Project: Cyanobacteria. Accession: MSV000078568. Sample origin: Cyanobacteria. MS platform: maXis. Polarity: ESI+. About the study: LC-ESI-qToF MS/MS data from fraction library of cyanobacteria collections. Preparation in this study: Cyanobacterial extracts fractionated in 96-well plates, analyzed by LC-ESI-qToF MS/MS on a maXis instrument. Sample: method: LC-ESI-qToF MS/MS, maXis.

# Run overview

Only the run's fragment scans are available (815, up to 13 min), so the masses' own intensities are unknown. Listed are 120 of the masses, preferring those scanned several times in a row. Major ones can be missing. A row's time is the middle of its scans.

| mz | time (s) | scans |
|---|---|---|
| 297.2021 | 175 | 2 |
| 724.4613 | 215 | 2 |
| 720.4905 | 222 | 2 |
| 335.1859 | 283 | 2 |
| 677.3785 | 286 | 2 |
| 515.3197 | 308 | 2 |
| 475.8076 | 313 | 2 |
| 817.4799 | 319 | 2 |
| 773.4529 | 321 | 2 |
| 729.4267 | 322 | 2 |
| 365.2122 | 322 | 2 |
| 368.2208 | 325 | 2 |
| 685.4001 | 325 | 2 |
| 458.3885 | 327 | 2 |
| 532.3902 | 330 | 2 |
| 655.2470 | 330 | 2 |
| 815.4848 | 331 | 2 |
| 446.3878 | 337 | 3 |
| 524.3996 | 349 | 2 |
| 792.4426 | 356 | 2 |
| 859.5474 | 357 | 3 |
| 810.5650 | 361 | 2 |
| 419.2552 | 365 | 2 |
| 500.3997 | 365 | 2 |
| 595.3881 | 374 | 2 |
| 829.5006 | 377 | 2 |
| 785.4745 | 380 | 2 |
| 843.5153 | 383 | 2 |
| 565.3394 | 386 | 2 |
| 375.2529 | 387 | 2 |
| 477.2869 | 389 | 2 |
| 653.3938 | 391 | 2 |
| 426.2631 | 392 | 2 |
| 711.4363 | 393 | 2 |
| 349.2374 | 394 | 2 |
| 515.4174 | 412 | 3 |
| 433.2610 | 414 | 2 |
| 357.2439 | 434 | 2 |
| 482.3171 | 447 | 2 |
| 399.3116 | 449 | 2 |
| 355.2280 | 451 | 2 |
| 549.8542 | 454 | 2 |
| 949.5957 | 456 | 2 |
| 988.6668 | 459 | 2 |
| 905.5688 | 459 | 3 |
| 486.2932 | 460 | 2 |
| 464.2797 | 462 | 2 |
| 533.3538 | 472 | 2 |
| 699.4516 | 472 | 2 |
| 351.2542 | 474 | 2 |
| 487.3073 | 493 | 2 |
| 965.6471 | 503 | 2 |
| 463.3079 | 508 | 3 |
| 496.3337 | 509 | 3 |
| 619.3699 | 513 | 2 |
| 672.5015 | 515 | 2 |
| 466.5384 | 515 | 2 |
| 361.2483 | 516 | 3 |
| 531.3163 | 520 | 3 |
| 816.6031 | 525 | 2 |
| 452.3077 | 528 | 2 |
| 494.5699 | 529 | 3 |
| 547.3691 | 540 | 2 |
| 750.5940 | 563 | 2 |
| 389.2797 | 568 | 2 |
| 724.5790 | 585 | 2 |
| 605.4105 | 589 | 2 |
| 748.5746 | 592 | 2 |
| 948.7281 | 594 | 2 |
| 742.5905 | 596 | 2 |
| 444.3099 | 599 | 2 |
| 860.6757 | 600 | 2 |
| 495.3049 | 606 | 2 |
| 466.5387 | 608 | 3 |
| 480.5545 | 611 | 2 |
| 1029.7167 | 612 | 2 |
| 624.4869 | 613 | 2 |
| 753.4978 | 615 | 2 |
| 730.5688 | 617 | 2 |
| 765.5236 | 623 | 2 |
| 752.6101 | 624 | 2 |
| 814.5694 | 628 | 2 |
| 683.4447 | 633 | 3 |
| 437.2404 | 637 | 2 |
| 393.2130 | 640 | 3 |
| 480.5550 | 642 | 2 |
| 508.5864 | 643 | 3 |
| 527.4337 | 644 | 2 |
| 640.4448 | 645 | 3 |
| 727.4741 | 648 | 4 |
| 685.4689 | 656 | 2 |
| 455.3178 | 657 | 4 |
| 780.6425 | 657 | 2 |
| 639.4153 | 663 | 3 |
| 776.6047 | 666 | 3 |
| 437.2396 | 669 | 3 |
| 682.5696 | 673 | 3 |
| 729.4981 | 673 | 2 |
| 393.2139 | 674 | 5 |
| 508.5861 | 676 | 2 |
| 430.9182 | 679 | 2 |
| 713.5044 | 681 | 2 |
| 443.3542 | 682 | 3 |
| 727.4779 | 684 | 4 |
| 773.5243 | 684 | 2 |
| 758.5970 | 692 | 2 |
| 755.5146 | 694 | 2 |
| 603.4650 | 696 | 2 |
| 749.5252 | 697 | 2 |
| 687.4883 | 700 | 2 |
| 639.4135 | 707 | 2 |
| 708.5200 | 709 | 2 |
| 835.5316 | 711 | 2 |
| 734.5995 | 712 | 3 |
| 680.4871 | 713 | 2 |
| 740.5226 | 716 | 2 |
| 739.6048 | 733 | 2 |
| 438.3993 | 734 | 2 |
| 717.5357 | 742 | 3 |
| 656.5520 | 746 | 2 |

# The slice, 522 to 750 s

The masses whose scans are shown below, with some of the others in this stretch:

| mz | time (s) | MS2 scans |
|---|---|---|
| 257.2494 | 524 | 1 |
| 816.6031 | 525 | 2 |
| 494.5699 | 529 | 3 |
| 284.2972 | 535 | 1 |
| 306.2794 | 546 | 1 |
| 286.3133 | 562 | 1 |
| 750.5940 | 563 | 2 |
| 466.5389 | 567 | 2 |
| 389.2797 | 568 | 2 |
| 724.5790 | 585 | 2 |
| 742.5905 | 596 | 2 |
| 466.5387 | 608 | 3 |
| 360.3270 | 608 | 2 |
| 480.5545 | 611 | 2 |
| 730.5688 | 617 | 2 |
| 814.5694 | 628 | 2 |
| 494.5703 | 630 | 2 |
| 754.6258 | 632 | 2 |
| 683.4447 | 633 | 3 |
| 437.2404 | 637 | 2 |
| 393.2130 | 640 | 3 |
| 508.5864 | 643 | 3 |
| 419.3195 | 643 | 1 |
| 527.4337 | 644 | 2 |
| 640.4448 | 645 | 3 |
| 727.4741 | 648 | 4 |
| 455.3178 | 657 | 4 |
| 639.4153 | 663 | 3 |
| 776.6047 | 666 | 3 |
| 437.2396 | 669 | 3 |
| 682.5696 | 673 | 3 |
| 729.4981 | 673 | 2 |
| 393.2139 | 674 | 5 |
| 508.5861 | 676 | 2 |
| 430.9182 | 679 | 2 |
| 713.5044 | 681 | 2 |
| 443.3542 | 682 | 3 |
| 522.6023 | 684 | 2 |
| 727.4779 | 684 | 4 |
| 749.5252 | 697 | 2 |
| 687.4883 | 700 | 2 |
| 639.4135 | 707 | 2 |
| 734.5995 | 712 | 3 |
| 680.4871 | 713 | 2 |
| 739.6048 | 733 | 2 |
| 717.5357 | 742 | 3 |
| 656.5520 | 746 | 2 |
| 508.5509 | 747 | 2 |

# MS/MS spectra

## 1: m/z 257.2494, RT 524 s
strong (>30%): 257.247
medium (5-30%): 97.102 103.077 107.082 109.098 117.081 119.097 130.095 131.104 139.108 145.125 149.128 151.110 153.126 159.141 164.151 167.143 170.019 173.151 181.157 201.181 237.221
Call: Tentative composition C16H33O2+.

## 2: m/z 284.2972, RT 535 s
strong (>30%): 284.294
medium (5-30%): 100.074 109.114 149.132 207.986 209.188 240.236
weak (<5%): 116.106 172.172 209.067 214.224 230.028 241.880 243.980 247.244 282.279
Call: Tentative composition C18H38NO+. A better scan would help confirm this.

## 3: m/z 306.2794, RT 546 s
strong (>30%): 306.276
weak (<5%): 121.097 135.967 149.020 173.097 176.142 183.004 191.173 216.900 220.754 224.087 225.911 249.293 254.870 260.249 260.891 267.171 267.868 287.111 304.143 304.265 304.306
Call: Tentative composition C18H37NNaO+. Another ion of the same compound would help confirm this.

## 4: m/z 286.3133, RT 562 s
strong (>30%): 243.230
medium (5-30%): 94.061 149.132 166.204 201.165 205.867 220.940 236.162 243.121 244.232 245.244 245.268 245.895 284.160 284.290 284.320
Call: Tentative composition C18H40NO+. A better scan would help confirm this. Some main peaks are unassigned, so the spectrum may be mixed.

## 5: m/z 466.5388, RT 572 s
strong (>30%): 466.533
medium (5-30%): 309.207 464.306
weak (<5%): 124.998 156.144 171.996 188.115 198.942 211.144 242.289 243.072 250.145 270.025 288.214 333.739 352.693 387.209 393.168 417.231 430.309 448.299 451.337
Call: Tentative composition C32H68N+. A better scan would help confirm this.

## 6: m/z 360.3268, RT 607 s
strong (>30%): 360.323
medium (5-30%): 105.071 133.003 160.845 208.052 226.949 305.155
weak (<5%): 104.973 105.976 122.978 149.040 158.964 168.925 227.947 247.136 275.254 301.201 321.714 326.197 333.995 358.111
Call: Tentative composition C22H43NNaO+. Another ion of the same compound would help confirm this.

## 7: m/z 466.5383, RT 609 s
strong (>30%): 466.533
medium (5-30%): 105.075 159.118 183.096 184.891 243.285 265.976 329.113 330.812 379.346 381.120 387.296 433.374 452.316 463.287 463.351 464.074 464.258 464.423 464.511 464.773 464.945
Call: Tentative composition C32H68N+. A better scan would help confirm this.

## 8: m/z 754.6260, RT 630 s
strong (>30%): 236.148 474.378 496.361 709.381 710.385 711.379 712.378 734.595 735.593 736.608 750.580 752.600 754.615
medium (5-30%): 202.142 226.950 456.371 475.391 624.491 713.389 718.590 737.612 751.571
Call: Tentative composition C44H84NO8+. Another ion of the same compound would help confirm this.

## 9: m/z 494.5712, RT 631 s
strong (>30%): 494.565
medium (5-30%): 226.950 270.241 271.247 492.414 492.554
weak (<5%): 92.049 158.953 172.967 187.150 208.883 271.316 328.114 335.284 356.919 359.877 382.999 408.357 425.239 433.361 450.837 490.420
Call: Tentative composition C34H72N+. A better scan would help confirm this.

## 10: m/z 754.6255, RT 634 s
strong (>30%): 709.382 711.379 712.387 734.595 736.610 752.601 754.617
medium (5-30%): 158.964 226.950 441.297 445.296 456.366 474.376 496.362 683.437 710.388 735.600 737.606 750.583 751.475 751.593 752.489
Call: Tentative composition C44H84NO8+. Another ion of the same compound would help confirm this.

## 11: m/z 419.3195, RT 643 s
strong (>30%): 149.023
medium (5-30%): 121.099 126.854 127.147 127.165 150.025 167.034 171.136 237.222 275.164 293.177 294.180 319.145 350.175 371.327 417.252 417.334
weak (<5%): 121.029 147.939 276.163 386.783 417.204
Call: Likely formula C26H42O4 ([M+H]+, ion C26H43O4+). Confidence 0.80.
Assigned peaks: 293.177 = C17H25O4+; 275.164 = C17H23O3+; 237.222 = C16H29O+; 171.136 = C10H19O2+; 167.034 = C8H7O4+; 149.023 = C8H5O3+; 127.147 = C9H19+; 121.029 = C7H5O2+

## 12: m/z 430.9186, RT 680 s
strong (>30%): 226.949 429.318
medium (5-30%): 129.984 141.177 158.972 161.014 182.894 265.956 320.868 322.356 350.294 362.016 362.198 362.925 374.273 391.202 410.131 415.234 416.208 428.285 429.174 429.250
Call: Likely inorganic or metal-containing ion. A better scan would help confirm this. Confidence 0.68.

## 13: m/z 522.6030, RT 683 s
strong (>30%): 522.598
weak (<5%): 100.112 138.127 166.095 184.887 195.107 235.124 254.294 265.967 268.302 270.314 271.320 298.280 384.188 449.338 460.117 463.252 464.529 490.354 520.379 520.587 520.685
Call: Tentative composition C36H76N+. A better scan would help confirm this.

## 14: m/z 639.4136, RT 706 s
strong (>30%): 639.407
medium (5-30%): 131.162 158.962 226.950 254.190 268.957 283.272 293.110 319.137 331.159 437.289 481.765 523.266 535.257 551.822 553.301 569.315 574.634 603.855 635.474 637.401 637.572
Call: Tentative composition C33H60NaO10+. A better scan would help confirm this.

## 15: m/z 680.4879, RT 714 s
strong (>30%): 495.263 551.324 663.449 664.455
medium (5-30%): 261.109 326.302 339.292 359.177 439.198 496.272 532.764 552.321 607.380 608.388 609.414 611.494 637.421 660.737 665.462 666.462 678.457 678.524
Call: Tentative composition C42H67NO4P+. A better scan would help confirm this. Confidence 0.56.
Assigned peaks: 664.455 = C41H63NO4P+; 663.449 = C42H64O4P+; 608.388 = C37H55NO4P+; 552.321 = C33H47NO4P+; 551.324 = C34H48O4P+; 495.263 = C30H40O4P+

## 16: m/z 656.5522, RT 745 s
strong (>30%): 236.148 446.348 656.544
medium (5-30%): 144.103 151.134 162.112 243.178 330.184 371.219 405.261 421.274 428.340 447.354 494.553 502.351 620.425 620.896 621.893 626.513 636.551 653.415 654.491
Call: Tentative composition C38H74NO7+.
Assigned peaks: 656.544 = C38H74NO7+ precursor; 446.348 = C24H48NO6+; 428.340 = C24H46NO5+; 236.148 = C10H22NO5+; 162.112 = C7H16NO3+; 144.103 = C7H14NO2+

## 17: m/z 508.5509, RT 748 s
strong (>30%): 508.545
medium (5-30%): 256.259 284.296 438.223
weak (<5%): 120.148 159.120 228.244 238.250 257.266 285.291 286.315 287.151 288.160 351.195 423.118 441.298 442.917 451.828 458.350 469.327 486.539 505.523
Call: Tentative composition C34H70NO+. A better scan would help confirm this.

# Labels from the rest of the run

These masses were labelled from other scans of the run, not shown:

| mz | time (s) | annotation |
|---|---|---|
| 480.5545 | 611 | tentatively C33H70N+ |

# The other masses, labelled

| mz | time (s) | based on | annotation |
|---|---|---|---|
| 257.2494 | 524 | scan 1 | tentatively C16H33O2+ |
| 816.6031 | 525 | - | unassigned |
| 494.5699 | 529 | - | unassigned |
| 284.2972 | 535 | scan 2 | tentatively C18H38NO+ |
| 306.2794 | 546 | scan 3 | tentatively C18H37NNaO+ |
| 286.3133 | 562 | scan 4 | tentatively C18H40NO+ (the spectrum may be mixed) |
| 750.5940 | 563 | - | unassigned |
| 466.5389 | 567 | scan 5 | tentatively C32H68N+ |
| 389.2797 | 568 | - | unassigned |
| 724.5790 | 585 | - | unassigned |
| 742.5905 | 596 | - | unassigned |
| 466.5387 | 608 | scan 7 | tentatively C32H68N+ |
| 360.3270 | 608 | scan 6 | tentatively C22H43NNaO+ |
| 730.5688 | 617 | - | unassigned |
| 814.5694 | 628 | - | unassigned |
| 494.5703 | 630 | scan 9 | tentatively C34H72N+ |
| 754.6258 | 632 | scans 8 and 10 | tentatively C44H84NO8+ |
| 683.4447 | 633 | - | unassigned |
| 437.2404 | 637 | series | probably a PEG-type polymer or detergent, one of a series with steps of C2H4O |
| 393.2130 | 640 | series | probably a PEG-type polymer or detergent, one of a series with steps of C2H4O |
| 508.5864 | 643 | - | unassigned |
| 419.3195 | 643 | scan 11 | probably C26H42O4 [M+H]+ |
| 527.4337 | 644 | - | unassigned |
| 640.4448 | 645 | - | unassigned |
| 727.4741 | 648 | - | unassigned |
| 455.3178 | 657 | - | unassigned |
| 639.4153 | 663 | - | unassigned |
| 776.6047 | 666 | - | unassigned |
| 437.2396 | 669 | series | probably a PEG-type polymer or detergent, one of a series with steps of C2H4O |
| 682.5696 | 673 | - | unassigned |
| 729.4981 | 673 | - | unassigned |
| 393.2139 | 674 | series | probably a PEG-type polymer or detergent, one of a series with steps of C2H4O |
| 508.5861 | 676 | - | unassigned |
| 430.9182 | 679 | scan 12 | probably an inorganic or metal-containing ion |
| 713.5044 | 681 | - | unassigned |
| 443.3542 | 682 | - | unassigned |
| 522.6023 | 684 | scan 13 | tentatively C36H76N+ |
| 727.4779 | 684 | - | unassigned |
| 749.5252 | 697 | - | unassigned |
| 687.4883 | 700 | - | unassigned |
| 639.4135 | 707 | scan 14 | tentatively C33H60NaO10+ |
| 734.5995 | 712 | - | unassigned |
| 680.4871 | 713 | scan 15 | tentatively C42H67NO4P+ |
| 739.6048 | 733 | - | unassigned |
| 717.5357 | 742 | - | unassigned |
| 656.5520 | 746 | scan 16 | tentatively C38H74NO7+ |
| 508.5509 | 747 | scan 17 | tentatively C34H70NO+ |